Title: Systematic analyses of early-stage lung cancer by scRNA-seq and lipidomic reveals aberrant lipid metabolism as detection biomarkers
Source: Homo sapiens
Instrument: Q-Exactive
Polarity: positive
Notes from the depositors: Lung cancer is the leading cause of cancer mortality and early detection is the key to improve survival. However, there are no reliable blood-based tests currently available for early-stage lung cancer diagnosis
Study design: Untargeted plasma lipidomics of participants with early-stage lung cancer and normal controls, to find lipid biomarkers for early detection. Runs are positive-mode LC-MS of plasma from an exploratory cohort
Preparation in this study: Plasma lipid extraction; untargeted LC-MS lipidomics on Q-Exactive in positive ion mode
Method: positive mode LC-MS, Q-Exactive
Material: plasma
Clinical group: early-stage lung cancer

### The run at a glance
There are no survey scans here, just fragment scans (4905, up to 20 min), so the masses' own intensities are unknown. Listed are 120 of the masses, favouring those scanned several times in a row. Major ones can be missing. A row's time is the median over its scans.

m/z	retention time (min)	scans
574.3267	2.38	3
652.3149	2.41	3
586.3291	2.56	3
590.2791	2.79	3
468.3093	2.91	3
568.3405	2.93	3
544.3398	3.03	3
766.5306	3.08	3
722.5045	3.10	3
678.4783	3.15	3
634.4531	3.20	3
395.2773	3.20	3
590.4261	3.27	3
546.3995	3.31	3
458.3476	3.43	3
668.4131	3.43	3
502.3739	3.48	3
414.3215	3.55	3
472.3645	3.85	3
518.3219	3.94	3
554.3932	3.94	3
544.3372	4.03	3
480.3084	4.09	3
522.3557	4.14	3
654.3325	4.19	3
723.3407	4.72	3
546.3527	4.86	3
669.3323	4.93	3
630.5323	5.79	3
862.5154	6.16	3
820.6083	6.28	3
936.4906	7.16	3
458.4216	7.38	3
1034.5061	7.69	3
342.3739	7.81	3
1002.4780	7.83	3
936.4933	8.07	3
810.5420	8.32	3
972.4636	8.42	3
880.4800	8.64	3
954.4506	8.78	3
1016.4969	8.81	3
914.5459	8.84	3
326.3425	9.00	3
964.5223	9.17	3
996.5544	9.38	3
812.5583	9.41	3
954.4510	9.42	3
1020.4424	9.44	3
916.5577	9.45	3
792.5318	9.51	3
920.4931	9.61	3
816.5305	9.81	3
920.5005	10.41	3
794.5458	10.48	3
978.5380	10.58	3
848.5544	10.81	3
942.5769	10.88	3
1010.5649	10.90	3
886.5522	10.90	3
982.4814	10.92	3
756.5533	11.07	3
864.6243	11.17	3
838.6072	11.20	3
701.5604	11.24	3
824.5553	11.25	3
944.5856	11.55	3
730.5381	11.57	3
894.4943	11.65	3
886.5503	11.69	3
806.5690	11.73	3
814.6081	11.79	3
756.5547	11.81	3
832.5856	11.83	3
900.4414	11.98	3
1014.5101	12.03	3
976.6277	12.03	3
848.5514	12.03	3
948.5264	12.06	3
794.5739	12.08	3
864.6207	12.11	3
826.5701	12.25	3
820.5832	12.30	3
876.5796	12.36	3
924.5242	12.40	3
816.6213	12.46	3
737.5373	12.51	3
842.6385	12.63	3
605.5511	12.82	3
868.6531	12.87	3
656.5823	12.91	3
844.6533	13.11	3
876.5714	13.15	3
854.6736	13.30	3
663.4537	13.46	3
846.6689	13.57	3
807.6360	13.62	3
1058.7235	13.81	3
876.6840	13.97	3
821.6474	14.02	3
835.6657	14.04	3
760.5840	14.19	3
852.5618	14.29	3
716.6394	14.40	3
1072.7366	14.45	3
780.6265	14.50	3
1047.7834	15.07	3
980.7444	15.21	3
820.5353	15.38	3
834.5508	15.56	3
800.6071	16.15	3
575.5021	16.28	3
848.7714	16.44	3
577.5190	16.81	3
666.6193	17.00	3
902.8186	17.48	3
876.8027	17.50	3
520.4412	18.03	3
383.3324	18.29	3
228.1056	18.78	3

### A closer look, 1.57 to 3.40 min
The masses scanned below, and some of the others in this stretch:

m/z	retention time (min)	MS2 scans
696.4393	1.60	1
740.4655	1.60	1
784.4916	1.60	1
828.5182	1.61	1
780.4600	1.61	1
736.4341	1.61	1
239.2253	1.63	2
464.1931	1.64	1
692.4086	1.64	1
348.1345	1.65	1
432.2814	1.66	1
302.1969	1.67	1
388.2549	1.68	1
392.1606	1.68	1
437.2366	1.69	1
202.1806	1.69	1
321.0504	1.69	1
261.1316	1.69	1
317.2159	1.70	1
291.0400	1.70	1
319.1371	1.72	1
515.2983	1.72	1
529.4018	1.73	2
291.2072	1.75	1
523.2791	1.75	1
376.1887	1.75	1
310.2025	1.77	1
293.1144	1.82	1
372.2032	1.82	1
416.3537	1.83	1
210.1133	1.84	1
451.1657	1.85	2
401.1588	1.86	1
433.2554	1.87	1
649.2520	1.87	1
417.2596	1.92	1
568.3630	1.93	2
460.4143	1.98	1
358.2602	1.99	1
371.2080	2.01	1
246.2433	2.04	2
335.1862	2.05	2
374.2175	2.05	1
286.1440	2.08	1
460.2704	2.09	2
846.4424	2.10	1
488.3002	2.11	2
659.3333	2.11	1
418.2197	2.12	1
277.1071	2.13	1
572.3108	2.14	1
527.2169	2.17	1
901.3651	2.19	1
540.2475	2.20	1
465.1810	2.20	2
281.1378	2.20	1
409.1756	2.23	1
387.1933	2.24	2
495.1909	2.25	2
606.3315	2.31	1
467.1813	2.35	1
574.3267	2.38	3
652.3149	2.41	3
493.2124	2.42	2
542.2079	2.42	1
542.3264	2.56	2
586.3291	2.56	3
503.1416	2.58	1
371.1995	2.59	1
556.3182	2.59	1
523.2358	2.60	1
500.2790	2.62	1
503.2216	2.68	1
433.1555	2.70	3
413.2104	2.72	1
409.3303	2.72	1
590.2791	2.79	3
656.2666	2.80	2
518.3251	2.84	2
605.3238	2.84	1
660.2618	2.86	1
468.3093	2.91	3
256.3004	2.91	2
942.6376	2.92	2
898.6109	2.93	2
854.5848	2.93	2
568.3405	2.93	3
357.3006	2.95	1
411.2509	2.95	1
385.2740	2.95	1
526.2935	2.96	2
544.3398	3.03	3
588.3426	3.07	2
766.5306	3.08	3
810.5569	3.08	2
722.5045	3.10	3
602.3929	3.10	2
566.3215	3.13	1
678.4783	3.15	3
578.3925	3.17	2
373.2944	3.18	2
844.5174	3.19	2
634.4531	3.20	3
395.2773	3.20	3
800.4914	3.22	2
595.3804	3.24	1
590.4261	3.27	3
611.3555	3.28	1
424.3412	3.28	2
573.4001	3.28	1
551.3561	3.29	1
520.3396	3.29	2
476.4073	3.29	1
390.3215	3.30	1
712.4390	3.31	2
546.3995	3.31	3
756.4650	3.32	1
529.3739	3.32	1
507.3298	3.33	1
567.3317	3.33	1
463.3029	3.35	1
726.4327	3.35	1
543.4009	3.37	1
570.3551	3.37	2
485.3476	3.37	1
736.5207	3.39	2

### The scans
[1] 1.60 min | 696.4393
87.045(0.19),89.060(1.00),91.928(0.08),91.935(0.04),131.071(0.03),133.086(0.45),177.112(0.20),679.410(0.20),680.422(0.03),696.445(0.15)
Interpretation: Likely HO-PEG15-OH, OCCOCCOCCOCCOCCOCCOCCOCCOCCOCCOCCOCCOCCOCCOCCO (C30H62O16, [M+NH4]+). (p = 0.87). Likely class: Organooxygen compounds.
Peak formulas, by exact mass:
  87.045 C4H7O2+
  89.060 C4H9O2+ from *CCOCCO
  133.086 C6H13O3+ from *CCOCCOCCO
  177.112 C8H17O4+ from *CCOCCOCCOCCO
  679.410 C30H63O16+ (NH3 lost)
  696.445 C30H66NO16+ precursor
Chance of each structure for C30H62O16 [M+NH4]+:
  HO-PEG15-OH, OCCOCCOCCOCCOCCOCCOCCOCCOCCOCCOCCOCCOCCOCCOCCO, p=0.87
  not listed, p=0.13

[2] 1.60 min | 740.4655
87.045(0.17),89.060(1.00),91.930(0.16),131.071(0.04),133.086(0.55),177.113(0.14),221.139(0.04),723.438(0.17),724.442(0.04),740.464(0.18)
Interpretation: Likely HO-PEG16-OH, OCCOCCOCCOCCOCCOCCOCCOCCOCCOCCOCCOCCOCCOCCOCCOCCO (C32H66O17, [M+NH4]+). (p = 0.81). Likely class: Organooxygen compounds.
Peak formulas, by exact mass:
  87.045 C4H7O2+
  89.060 C4H9O2+ from *CCOCCO
  131.071 C6H11O3+
  133.086 C6H13O3+ from *CCOCCOCCO
  177.113 C8H17O4+ from *CCOCCOCCOCCO
  723.438 C32H67O17+ (NH3 lost)
  740.464 C32H70NO17+ precursor
Chance of each structure for C32H66O17 [M+NH4]+:
  HO-PEG16-OH, OCCOCCOCCOCCOCCOCCOCCOCCOCCOCCOCCOCCOCCOCCOCCOCCO, p=0.81
  not listed, p=0.19

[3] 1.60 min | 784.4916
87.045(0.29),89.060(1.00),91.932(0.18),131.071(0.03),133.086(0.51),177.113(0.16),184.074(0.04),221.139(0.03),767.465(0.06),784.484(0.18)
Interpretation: Likely HO-PEG17-OH, OCCOCCOCCOCCOCCOCCOCCOCCOCCOCCOCCOCCOCCOCCOCCOCCOCCO (C34H70O18, [M+NH4]+). (p = 0.86).
Peak formulas, by exact mass:
  87.045 C4H7O2+
  89.060 C4H9O2+ from *CCOCCO
  133.086 C6H13O3+ from *CCOCCOCCO
  177.113 C8H17O4+ from *CCOCCOCCOCCO
  767.465 C34H71O18+ (NH3 lost)
Chance of each structure for C34H70O18 [M+NH4]+:
  HO-PEG17-OH, OCCOCCOCCOCCOCCOCCOCCOCCOCCOCCOCCOCCOCCOCCOCCOCCOCCO, p=0.86
  not listed, p=0.14

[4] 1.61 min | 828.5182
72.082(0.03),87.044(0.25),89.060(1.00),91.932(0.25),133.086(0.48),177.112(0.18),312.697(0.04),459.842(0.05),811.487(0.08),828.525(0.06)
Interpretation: Tentatively OCCOCCOCCOCCOCCOCCOCCOCCOCCOCCOCCOCCOCCOCCOCCOCCOCCOCCO (C36H74O19, [M+NH4]+). (p = 0.68). Likely class: Organooxygen compounds.
Peak formulas, by exact mass:
  87.044 C4H7O2+
  89.060 C4H9O2+
  133.086 C6H13O3+
  177.112 C8H17O4+
  828.525 C36H78NO19+ precursor
Chance of each structure for C36H74O19 [M+NH4]+:
  OCCOCCOCCOCCOCCOCCOCCOCCOCCOCCOCCOCCOCCOCCOCCOCCOCCOCCO, p=0.68
  not listed, p=0.32

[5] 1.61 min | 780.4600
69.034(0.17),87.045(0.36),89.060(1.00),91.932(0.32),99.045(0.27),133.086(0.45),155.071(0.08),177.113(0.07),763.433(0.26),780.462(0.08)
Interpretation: Precursor loses NH3 to 763.433. Small ions: 89.060 C4H9O2+, 87.045 C4H7O2+. Often a marker: 89.060 (polyethylene glycol unit); isomers are possible. No formula scored well. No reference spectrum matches.

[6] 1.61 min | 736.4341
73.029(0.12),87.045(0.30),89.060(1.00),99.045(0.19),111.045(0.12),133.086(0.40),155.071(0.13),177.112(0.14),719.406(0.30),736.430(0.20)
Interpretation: C32H66NO17+; most likely C32H62O17 as [M+NH4]+. No structure assigned. (p = 0.84).
Peak formulas, by exact mass:
  73.029 C3H5O2+
  87.045 C4H7O2+
  89.060 C4H9O2+
  99.045 C5H7O2+
  111.045 C6H7O2+
  133.086 C6H13O3+
  155.071 C8H11O3+
  177.112 C8H17O4+
  719.406 C32H63O17+ (NH3 lost)
  736.430 C32H66NO17+ precursor
Chance of each structure for C32H62O17 [M+NH4]+:
  OCCOCCOCCOCCOCCOCCOCCOC1COC2C(OCCOCCOCCOCCOCCOCCO)COC12 (in silico), p=0.12
  not listed, p=0.88

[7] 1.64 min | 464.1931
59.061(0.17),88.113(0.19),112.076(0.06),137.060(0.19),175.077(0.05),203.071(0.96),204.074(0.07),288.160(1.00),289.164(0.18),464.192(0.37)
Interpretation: C23H30NO9+; most likely C23H29NO9 as [M+H]+. No structure assigned. (p = 0.96).
Peak formulas, by exact mass:
  88.113 C5H14N+
  112.076 C6H10NO+
  137.060 C8H9O2+
  175.077 C11H11O2+
  203.071 C12H11O3+
  288.160 C17H22NO3+
  464.192 C23H30NO9+ precursor
Chance of each structure for C23H29NO9 [M+H]+:
  COc1cc(C=CC=CC(=O)N2CCCCC2)ccc1OC1OC(C(=O)O)C(O)C(O)C1O (in silico), p=0.21
  COc1ccc(C=CC=CC(=O)N2CCCCC2)cc1OC1OC(C(=O)O)C(O)C(O)C1O (in silico), p=0.03
  not listed, p=0.76

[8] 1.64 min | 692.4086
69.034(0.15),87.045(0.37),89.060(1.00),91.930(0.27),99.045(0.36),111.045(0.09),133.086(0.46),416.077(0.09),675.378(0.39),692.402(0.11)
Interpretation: C30H62NO16+; most likely C30H58O16 as [M+NH4]+. No structure assigned. (p = 0.70).
Peak formulas, by exact mass:
  69.034 C4H5O+
  87.045 C4H7O2+
  89.060 C4H9O2+
  99.045 C5H7O2+
  111.045 C6H7O2+
  133.086 C6H13O3+
  692.402 C30H62NO16+ precursor
Chance of each structure for C30H58O16 [M+NH4]+:
  OCCOCCOCCOCCOCCOCCOC1COC2C(OCCOCCOCCOCCOCCOCCO)COC12 (in silico), p=0.12
  COC(=O)CCOCCOCCOCCOCCOCCOCCOCCOCCOCCOCCOCCOCCC(=O)OC, p=0.03
  not listed, p=0.85

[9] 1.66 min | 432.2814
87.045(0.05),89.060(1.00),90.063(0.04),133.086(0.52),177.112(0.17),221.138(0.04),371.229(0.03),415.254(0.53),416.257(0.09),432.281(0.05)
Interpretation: Likely Nonaethylene glycol, OCCOCCOCCOCCOCCOCCOCCOCCOCCO (C18H38O10, [M+NH4]+). (p = 0.87).
Peak formulas, by exact mass:
  87.045 C4H7O2+
  89.060 C4H9O2+ from *CCOCCO
  133.086 C6H13O3+ from *CCOCCOCCO
  177.112 C8H17O4+ from *CCOCCOCCOCCO
  221.138 C10H21O5+ from *CCOCCOCCOCCOCCO
  415.254 C18H39O10+ (NH3 lost)
  432.281 C18H42NO10+ precursor
Chance of each structure for C18H38O10 [M+NH4]+:
  Nonaethylene glycol, OCCOCCOCCOCCOCCOCCOCCOCCOCCO, p=0.87
  not listed, p=0.13

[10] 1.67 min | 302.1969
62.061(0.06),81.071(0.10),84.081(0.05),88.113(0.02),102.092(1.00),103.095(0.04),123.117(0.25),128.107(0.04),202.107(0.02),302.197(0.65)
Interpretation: Tentatively CC1(C)CC(OC(=O)CCC(=O)O)CC(C)(C)N1CCO (C15H27NO5, [M+H]+). (p = 0.65).
Peak formulas, by exact mass:
  62.061 C2H8NO+
  81.071 C6H9+
  84.081 C5H10N+
  102.092 C5H12NO+
  123.117 C9H15+
  128.107 C7H14NO+
  302.197 C15H28NO5+ precursor
Chance of each structure for C15H27NO5 [M+H]+:
  CC1(C)CC(OC(=O)CCC(=O)O)CC(C)(C)N1CCO, p=0.65
  CC1(C)CC(O)CC(C)(C)N1CCOC(=O)CCC(=O)O, p=0.05
  CCON1C(C)(C)CC(OC(=O)CCC(=O)O)CC1(C)C, p=0.04
  CC(O)N1C(C)(C)CC(OC(=O)CCC(=O)O)CC1(C)C, p=0.03
  not listed, p=0.23

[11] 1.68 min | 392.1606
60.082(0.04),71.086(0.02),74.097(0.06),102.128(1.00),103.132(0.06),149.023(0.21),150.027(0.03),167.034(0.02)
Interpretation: C21H27ClNO4+; most likely C21H26ClNO4 as [M+H]+. No structure assigned. (p = 0.89). Likely class: Isoquinolines and derivatives. This scan alone may not settle the call.
Peak formulas, by exact mass:
  60.082 C3H10N+
  74.097 C4H12N+
  102.128 C6H16N+
  149.023 C8H5O3+
Chance of each structure for C21H26ClNO4 [M+H]+:
  COc1cc(Cl)c(CC2c3cc(OC)c(OC)cc3CCN2C)cc1OC, p=0.12
  COc1cc2c(cc1OC)C(Cc1ccc(OC)c(OC)c1Cl)N(C)CC2 (in silico), p=0.03
  not listed, p=0.85

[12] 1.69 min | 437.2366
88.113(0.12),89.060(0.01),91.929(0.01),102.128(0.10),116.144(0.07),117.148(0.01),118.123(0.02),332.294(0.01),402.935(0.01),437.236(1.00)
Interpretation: Comes out with scan 9, and together they fit one molecule, C18H38O10, as [M+NH4]+ there and [M+Na]+ here. Without that clue: Small ions: 118.123 C6H16NO+, 116.144 C7H18N+, 102.128 C6H16N+, 89.060 C4H9O2+, 88.113 C5H14N+. No formula scored well. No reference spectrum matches.

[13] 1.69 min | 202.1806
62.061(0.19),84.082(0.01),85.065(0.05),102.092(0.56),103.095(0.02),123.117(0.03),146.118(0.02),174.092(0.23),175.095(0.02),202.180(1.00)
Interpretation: Likely 4-Hydroxy-1-(2-hydroxyethyl)-2,2,6,6-tetramethylpiperidine, CC1(C)CC(O)CC(C)(C)N1CCO (C11H23NO2, [M+H]+). (p = 0.76). Likely class: Piperidines.
Peak formulas, by exact mass:
  62.061 C2H8NO+
  85.065 C5H9O+
  102.092 C5H12NO+
  123.117 C9H15+
  202.180 C11H24NO2+ precursor
Chance of each structure for C11H23NO2 [M+H]+:
  4-Hydroxy-1-(2-hydroxyethyl)-2,2,6,6-tetramethylpiperidine, CC1(C)CC(O)CC(C)(C)N1CCO, p=0.76
  1-(2-hydroxyethyl)-2,2,5,6-tetramethylpiperidin-4-ol, CC1C(O)CC(C)(C)N(CCO)C1C, p=0.04
  1-(2-hydroxyethyl)-2,2,5,5-tetramethylpiperidin-4-ol, CC1(C)CN(CCO)C(C)(C)CC1O, p=0.04
  not listed, p=0.16

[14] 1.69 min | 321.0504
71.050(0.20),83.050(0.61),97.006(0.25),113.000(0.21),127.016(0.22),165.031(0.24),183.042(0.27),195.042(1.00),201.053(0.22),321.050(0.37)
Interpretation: Ranked ion formulas (unconfirmed): C8H19O9P2+, score 0.32. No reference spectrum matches.

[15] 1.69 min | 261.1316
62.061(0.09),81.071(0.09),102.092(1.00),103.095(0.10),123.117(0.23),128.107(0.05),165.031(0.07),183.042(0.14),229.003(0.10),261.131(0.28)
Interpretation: Ion formula probably C10H22NaO6+. Another ion of the same compound would help confirm this.

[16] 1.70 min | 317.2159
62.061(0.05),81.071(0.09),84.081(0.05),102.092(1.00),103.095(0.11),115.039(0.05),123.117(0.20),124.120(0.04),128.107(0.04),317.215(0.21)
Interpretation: Small ions: 123.117 C9H15+, 115.039 C5H7O3+, 84.081 C5H10N+, 81.071 C6H9+, 62.061 C2H8NO+. No formula scored well. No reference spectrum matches.

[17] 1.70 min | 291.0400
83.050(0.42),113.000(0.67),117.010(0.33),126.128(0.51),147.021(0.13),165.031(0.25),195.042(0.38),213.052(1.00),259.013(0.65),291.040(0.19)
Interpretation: Precursor loses CH4O to 259.013. No formula scored well. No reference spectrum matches.

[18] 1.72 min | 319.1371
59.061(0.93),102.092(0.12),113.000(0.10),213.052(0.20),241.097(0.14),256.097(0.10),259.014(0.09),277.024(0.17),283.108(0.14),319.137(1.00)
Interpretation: Likely metal adduct ion. (p = 0.55)

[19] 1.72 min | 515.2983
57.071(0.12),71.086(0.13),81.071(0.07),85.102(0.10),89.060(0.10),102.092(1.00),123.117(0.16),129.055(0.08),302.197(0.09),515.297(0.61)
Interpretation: Small ions: 123.117 C9H15+, 89.060 C4H9O2+, 85.102 C6H13+, 81.071 C6H9+, 71.086 C5H11+, 57.071 C4H9+. No formula scored well. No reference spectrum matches.

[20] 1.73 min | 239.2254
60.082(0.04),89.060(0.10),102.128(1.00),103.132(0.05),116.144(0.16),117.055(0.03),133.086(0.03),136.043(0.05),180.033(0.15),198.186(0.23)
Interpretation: Small ions: 116.144 C7H18N+, 102.128 C6H16N+. No formula scored well. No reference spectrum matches.

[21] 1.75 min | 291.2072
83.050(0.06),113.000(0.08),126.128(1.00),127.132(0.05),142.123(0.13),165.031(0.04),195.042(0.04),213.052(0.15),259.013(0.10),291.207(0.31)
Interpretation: C17H27N2O2+; most likely C17H26N2O2 as [M+H]+. No structure assigned. (p = 0.82).
Peak formulas, by exact mass:
  83.050 C5H7O+
  126.128 C8H16N+
  142.123 C8H16NO+
  291.207 C17H27N2O2+ precursor

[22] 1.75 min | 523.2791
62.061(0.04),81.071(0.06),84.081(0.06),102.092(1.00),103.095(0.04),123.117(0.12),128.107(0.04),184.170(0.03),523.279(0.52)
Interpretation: Small ions: 123.117 C9H15+, 84.081 C5H10N+, 81.071 C6H9+. No formula scored well. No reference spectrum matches.

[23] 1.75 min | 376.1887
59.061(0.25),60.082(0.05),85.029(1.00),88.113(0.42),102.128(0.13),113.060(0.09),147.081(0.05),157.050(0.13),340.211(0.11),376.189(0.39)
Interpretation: Small ions: 102.128 C6H16N+, 88.113 C5H14N+, 85.029 C4H5O2+, 60.082 C3H10N+, 59.061 C2H7N2+. Often a marker: 85.029 (the acylcarnitine marker); isomers are possible. No formula scored well. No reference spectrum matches.

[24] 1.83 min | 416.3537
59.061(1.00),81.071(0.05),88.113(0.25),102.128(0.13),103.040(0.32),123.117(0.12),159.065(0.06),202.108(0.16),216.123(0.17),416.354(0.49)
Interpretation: Small ions: 123.117 C9H15+, 103.040 C4H7O3+, 102.128 C6H16N+, 88.113 C5H14N+, 81.071 C6H9+, 59.061 C2H7N2+. No formula scored well. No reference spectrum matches.

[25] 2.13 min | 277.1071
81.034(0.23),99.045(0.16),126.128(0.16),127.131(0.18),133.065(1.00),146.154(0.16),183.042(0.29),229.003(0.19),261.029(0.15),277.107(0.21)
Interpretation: The ion is C15H17O5+. (p = 0.98).
Peak formulas, by exact mass:
  81.034 C5H5O+
  99.045 C5H7O2+
  133.065 C9H9O+
  277.107 C15H17O5+ precursor

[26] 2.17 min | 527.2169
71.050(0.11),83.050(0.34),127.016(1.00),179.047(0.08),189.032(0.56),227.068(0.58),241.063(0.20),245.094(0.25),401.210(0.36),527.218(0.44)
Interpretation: C22H41O10P2+; most likely C22H40O10P2 as [M+H]+. No structure assigned. (p = 0.91).
Peak formulas, by exact mass:
  71.050 C4H7O+
  83.050 C5H7O+
  127.016 C2H8O4P+
  179.047 C6H12O4P+
  189.032 C7H10O4P+
  227.068 C7H16O6P+
  241.063 C11H14O4P+
  245.094 C11H18O4P+
  401.210 C20H34O6P+
  527.218 C22H41O10P2+ precursor
Chance of each structure for C22H40O10P2 [M+H]+:
  COP(=O)(OC)OCC(CO)(CO)COP(=O)(OC)Oc1ccc(C(C)(C)C)cc1C(C)(C)C (in silico), p=0.13
  COP(=O)(OC)OCC(CO)(CO)COP(=O)(OC)Oc1c(C(C)(C)C)cccc1C(C)(C)C (in silico), p=0.04
  not listed, p=0.83

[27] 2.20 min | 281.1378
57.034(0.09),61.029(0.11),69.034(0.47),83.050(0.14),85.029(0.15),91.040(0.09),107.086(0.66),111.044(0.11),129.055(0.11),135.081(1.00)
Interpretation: The ion is C15H21O5+. (p = 1.00).
Peak formulas, by exact mass:
  57.034 C3H5O+
  61.029 C2H5O2+
  69.034 C4H5O+
  83.050 C5H7O+
  85.029 C4H5O2+
  91.040 C3H7O3+
  107.086 C8H11+
  111.044 C6H7O2+
  129.055 C6H9O3+
  135.081 C9H11O+
Chance of each structure for C15H22O6 [M+H-H2O]+:
  Cc1ccc(C2OC(CO)C(O)C(C(O)CO)O2)cc1C, p=0.27
  Cc1ccc(C2OCC(O)C(C(O)C(O)CO)O2)cc1C, p=0.09
  Cc1ccc(C2OCC(O)C(C(O)C(O)CO)O2)c(C)c1, p=0.07
  not listed, p=0.57

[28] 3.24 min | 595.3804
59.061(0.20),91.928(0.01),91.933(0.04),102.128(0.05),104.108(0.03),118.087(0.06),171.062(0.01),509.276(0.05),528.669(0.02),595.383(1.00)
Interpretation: Ion formula probably C31H56NaO9+. Another ion of the same compound would help confirm this.

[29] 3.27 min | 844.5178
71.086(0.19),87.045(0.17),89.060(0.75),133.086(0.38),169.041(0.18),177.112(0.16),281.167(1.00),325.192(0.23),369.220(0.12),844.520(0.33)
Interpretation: Small ions: 89.060 C4H9O2+, 87.045 C4H7O2+, 71.086 C5H11+. Often a marker: 89.060 (polyethylene glycol unit); isomers are possible. No formula scored well. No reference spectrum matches.

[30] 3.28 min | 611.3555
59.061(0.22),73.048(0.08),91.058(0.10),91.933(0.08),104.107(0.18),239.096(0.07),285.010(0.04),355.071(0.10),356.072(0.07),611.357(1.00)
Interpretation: Small ions: 104.107 C5H14NO+, 59.061 C2H7N2+. Often a marker: 104.107 (choline); isomers are possible. No formula scored well. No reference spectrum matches.

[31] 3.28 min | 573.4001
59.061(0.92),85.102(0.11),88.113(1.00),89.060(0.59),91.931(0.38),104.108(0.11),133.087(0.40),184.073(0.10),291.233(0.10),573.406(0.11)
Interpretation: Ion formula probably C31H57O9+. Some main peaks are unassigned, so the spectrum may be mixed.

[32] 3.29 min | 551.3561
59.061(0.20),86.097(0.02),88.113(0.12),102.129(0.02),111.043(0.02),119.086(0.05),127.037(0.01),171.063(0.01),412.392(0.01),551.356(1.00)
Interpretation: Ion formula probably C29H52NaO8+. Another ion of the same compound would help confirm this.

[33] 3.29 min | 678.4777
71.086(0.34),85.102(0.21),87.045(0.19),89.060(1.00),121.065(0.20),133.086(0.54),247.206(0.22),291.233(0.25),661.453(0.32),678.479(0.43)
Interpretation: C35H68NO11+; most likely C35H64O11 as [M+NH4]+. No structure assigned. (p = 0.96). Likely class: Phenol ethers.
Peak formulas, by exact mass:
  71.086 C5H11+
  85.102 C6H13+
  87.045 C4H7O2+
  89.060 C4H9O2+
  121.065 C8H9O+
  133.086 C6H13O3+
  247.206 C17H27O+
  291.233 C19H31O2+
  661.453 C35H65O11+ (NH3 lost)
  678.479 C35H68NO11+ precursor
Chance of each structure for C35H64O11 [M+NH4]+:
  CCCCCCCCCc1ccc(OCCOCCOCCOCCOCCOCCOCCOCCOCCOCCO)cc1, p=0.29
  CCCCCCC(C)(C)c1ccc(OCCOCCOCCOCCOCCOCCOCCOCCOCCOCCO)cc1, p=0.14
  CC(C)C(C)CC(C)(C)c1ccc(OCCOCCOCCOCCOCCOCCOCCOCCOCCOCCO)cc1, p=0.06
  CC(C)CCCCCCc1ccc(OCCOCCOCCOCCOCCOCCOCCOCCOCCOCCO)cc1, p=0.03
  not listed, p=0.48

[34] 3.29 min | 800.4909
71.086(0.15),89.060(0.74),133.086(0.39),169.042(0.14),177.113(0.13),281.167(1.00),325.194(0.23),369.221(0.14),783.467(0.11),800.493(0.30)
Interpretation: Precursor loses NH3 to 783.467. Small ions: 89.060 C4H9O2+, 71.086 C5H11+. Often a marker: 89.060 (polyethylene glycol unit); isomers are possible. No formula scored well. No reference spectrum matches.

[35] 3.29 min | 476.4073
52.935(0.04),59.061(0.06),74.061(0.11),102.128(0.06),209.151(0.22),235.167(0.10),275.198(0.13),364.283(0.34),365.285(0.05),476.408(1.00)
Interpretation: Small ions: 102.128 C6H16N+, 74.061 C3H8NO+, 59.061 C2H7N2+. No formula scored well. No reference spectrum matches.

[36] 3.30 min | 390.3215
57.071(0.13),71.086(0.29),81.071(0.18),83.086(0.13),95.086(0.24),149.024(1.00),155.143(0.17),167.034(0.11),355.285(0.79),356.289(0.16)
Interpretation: C21H44NO5+; most likely C21H40O5 as [M+NH4]+. No structure assigned. (p = 0.99).
Peak formulas, by exact mass:
  57.071 C4H9+
  71.086 C5H11+
  81.071 C6H9+
  83.086 C6H11+
  95.086 C7H11+
  155.143 C10H19O+
  355.285 C21H39O4+ (H2O + NH3 lost)

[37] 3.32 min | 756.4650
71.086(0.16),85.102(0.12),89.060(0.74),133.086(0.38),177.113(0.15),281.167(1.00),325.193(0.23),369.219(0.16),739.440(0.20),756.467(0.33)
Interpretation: Precursor loses NH3 to 739.440. Small ions: 89.060 C4H9O2+, 85.102 C6H13+, 71.086 C5H11+. Often a marker: 89.060 (polyethylene glycol unit); isomers are possible. No formula scored well. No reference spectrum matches.

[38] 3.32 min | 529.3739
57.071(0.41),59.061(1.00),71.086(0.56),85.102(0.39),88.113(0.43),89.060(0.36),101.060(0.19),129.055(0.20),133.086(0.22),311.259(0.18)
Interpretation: Ion formula probably C29H53O8+. (p = 0.81).
Peak formulas, by exact mass:
  57.071 C4H9+
  71.086 C5H11+
  85.102 C6H13+
  101.060 C5H9O2+
  129.055 C6H9O3+
  311.259 C19H35O3+

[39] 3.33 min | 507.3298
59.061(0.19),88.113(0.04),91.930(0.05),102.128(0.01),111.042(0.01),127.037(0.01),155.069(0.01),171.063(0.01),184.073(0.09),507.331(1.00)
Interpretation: Small ions: 102.128 C6H16N+, 88.113 C5H14N+, 59.061 C2H7N2+. No formula scored well. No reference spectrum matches.

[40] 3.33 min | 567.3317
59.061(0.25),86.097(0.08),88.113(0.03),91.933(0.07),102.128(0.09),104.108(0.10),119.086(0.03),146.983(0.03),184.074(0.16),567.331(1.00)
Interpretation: Small ions: 119.086 C9H11+, 104.108 C5H14NO+, 102.128 C6H16N+, 88.113 C5H14N+, 86.097 C5H12N+, 59.061 C2H7N2+. Often a marker: 104.108 (choline); isomers are possible. No formula scored well. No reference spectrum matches.

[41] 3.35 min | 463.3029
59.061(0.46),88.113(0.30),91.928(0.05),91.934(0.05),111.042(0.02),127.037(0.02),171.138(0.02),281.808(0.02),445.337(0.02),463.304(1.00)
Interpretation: The ion is C25H44NaO6+. Another ion of the same compound would help confirm this.

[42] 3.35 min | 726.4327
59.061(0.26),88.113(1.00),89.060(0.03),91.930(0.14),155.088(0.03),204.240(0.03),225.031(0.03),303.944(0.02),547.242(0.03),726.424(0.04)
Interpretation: Small ions: 88.113 C5H14N+, 59.061 C2H7N2+. No formula scored well. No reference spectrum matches.

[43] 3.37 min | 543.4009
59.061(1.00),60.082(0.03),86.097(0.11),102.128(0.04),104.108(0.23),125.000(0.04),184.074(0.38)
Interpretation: Small ions: 104.108 C5H14NO+, 86.097 C5H12N+, 59.061 C2H7N2+. Often a marker: 104.108 (choline); isomers are possible. No formula scored well. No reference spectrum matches.

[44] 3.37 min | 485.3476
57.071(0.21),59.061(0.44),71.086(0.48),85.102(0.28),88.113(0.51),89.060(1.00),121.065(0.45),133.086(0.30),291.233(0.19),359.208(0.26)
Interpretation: [M+H]+ of C27H48O7; a weak lead is CCCCCCC(C)(C)c1ccc(OCCOCCOCCOCCOCCOCCO)cc1 or something close to it. (p = 0.52). Likely class: Benzene and substituted derivatives.
Peak formulas, by exact mass:
  57.071 C4H9+
  71.086 C5H11+
  85.102 C6H13+
  121.065 C8H9O+
  291.233 C19H31O2+
  359.208 C18H31O7+
Chance of each structure for C27H48O7 [M+H]+:
  CCCCCCC(C)(C)c1ccc(OCCOCCOCCOCCOCCOCCO)cc1, p=0.14
  CCCCCCCCCc1ccc(OCCOCCOCCOCCOCCOCCO)cc1, p=0.12
  not listed, p=0.74

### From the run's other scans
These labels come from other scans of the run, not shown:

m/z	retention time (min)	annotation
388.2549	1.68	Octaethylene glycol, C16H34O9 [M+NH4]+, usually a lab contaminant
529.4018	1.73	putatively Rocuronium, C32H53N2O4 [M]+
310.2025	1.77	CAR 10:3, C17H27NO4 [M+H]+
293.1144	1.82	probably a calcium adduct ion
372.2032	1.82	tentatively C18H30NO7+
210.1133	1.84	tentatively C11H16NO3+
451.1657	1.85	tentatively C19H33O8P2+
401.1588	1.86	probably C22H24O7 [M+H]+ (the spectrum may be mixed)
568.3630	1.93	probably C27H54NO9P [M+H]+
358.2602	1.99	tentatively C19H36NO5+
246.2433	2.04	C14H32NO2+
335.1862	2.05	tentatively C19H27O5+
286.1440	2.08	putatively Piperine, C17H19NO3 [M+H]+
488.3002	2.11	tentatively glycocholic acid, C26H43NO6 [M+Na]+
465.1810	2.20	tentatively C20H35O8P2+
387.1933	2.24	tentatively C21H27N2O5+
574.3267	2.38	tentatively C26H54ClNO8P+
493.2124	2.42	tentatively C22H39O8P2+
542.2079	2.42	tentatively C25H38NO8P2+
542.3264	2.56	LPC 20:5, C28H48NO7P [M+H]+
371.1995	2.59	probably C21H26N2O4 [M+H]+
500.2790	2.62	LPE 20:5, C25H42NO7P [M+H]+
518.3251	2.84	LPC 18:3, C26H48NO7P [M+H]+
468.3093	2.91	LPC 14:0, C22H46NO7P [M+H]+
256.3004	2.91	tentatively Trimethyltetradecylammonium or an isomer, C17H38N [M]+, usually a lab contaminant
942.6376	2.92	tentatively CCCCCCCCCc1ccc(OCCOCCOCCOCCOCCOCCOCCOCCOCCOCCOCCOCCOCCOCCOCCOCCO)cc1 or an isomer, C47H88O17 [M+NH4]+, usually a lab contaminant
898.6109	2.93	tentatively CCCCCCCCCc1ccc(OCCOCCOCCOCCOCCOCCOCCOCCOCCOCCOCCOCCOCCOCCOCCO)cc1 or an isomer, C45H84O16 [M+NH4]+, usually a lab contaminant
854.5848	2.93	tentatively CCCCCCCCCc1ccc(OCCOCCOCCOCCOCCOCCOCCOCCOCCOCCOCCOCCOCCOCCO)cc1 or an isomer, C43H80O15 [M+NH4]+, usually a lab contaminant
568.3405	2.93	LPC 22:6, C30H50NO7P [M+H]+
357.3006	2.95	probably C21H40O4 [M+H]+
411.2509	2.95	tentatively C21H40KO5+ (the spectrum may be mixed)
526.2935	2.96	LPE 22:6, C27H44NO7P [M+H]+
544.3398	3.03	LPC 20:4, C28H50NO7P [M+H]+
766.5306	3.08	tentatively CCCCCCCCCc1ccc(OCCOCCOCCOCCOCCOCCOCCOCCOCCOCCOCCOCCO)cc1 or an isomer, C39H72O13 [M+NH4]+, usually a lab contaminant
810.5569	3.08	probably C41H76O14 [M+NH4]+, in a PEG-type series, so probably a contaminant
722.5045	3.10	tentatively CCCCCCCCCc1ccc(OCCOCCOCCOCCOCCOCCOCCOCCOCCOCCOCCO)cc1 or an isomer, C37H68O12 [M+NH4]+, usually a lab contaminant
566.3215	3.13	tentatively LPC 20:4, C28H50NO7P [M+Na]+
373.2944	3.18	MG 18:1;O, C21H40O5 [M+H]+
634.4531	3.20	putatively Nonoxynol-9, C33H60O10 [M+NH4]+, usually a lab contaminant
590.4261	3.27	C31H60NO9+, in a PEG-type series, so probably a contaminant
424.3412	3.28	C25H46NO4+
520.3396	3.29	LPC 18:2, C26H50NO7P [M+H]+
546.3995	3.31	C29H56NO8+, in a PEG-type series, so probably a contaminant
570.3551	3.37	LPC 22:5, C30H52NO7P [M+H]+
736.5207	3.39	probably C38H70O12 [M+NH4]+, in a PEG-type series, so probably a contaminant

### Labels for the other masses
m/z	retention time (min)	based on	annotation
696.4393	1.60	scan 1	likely HO-PEG15-OH, C30H62O16 [M+NH4]+, usually a lab contaminant
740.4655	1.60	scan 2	likely HO-PEG16-OH, C32H66O17 [M+NH4]+, usually a lab contaminant
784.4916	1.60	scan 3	likely HO-PEG17-OH, C34H70O18 [M+NH4]+, usually a lab contaminant
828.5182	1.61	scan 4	tentatively OCCOCCOCCOCCOCCOCCOCCOCCOCCOCCOCCOCCOCCOCCOCCOCCOCCOCCO, C36H74O19 [M+NH4]+, usually a lab contaminant
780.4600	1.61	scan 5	no label
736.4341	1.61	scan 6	probably C32H62O17 [M+NH4]+
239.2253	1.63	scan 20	no label
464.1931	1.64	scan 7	probably C23H29NO9 [M+H]+
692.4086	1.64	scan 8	probably C30H58O16 [M+NH4]+
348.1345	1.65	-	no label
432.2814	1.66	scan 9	likely Nonaethylene glycol, C18H38O10 [M+NH4]+, usually a lab contaminant
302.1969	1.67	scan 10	tentatively CC1(C)CC(OC(=O)CCC(=O)O)CC(C)(C)N1CCO, C15H27NO5 [M+H]+, usually a lab contaminant
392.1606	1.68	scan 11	probably C21H26ClNO4 [M+H]+
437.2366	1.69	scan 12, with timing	probably [M+Na]+ of the molecule that gives 432.2814 (likely Nonaethylene glycol), usually a lab contaminant
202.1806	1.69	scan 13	likely 4-Hydroxy-1-(2-hydroxyethyl)-2,2,6,6-tetramethylpiperidine, C11H23NO2 [M+H]+, usually a lab contaminant
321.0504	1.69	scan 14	no label
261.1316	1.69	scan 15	tentatively C10H22NaO6+
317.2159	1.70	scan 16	no label
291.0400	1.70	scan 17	no label
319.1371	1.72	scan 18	probably a metal adduct ion
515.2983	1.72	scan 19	no label
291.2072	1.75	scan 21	probably C17H26N2O2 [M+H]+
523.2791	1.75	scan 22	no label
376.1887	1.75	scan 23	no label
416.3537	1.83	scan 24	no label
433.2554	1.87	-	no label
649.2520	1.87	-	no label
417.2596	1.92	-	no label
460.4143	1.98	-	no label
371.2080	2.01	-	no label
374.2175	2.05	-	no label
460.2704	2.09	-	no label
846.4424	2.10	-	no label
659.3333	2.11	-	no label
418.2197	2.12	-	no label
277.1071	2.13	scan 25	C15H17O5+
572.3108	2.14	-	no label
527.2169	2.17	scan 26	probably C22H40O10P2 [M+H]+
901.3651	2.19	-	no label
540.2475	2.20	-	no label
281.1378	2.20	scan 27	C15H21O5+
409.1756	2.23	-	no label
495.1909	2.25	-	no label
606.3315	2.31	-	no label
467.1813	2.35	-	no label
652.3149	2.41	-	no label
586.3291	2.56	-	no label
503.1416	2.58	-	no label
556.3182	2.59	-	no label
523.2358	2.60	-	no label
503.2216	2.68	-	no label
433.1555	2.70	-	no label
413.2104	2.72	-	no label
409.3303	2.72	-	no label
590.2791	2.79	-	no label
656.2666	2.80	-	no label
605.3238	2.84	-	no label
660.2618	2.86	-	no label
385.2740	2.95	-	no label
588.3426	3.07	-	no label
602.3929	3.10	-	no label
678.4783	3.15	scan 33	probably C35H64O11 [M+NH4]+, in a PEG-type series, so probably a contaminant
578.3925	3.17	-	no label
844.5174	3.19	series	likely an ethoxylated polymer, one of a series with steps of C2H4O
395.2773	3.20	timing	probably [M+Na]+ of the molecule that gives 373.2944 (MG 18:1;O)
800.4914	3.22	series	likely an ethoxylated polymer, one of a series with steps of C2H4O
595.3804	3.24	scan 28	tentatively C31H56NaO9+
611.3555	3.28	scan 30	no label
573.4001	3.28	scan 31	tentatively C31H57O9+ (the spectrum may be mixed)
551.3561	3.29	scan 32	tentatively C29H52NaO8+
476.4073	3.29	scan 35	no label
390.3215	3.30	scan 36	probably C21H40O5 [M+NH4]+
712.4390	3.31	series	likely an ethoxylated polymer, one of a series with steps of C2H4O
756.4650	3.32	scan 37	no label
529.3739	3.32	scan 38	tentatively C29H53O8+
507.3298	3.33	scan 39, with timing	probably [M+Na]+ of the molecule that gives 485.3476 (tentatively CCCCCCC(C)(C)c1ccc(OCCOCCOCCOCCOCCOCCO)cc1 or an isomer), usually a lab contaminant
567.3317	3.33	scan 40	no label
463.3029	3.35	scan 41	probably C25H44NaO6+
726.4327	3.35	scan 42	no label
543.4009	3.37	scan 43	no label
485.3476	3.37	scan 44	tentatively CCCCCCC(C)(C)c1ccc(OCCOCCOCCOCCOCCOCCO)cc1 or an isomer, C27H48O7 [M+H]+, usually a lab contaminant

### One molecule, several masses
- At 1.66 min, 2 masses probably come from one molecule, likely Nonaethylene glycol (C18H38O10), usually a lab contaminant: 432.2814 [M+NH4]+ and 437.2366 [M+Na]+.
- At 3.18 min, 2 masses probably come from one molecule, MG 18:1;O (C21H40O5): 373.2944 [M+H]+ and 395.2773 [M+Na]+.
- At 3.37 min, 2 masses probably come from one molecule, tentatively CCCCCCC(C)(C)c1ccc(OCCOCCOCCOCCOCCOCCO)cc1 or an isomer (C27H48O7), usually a lab contaminant: 485.3476 [M+H]+ and 507.3298 [M+Na]+.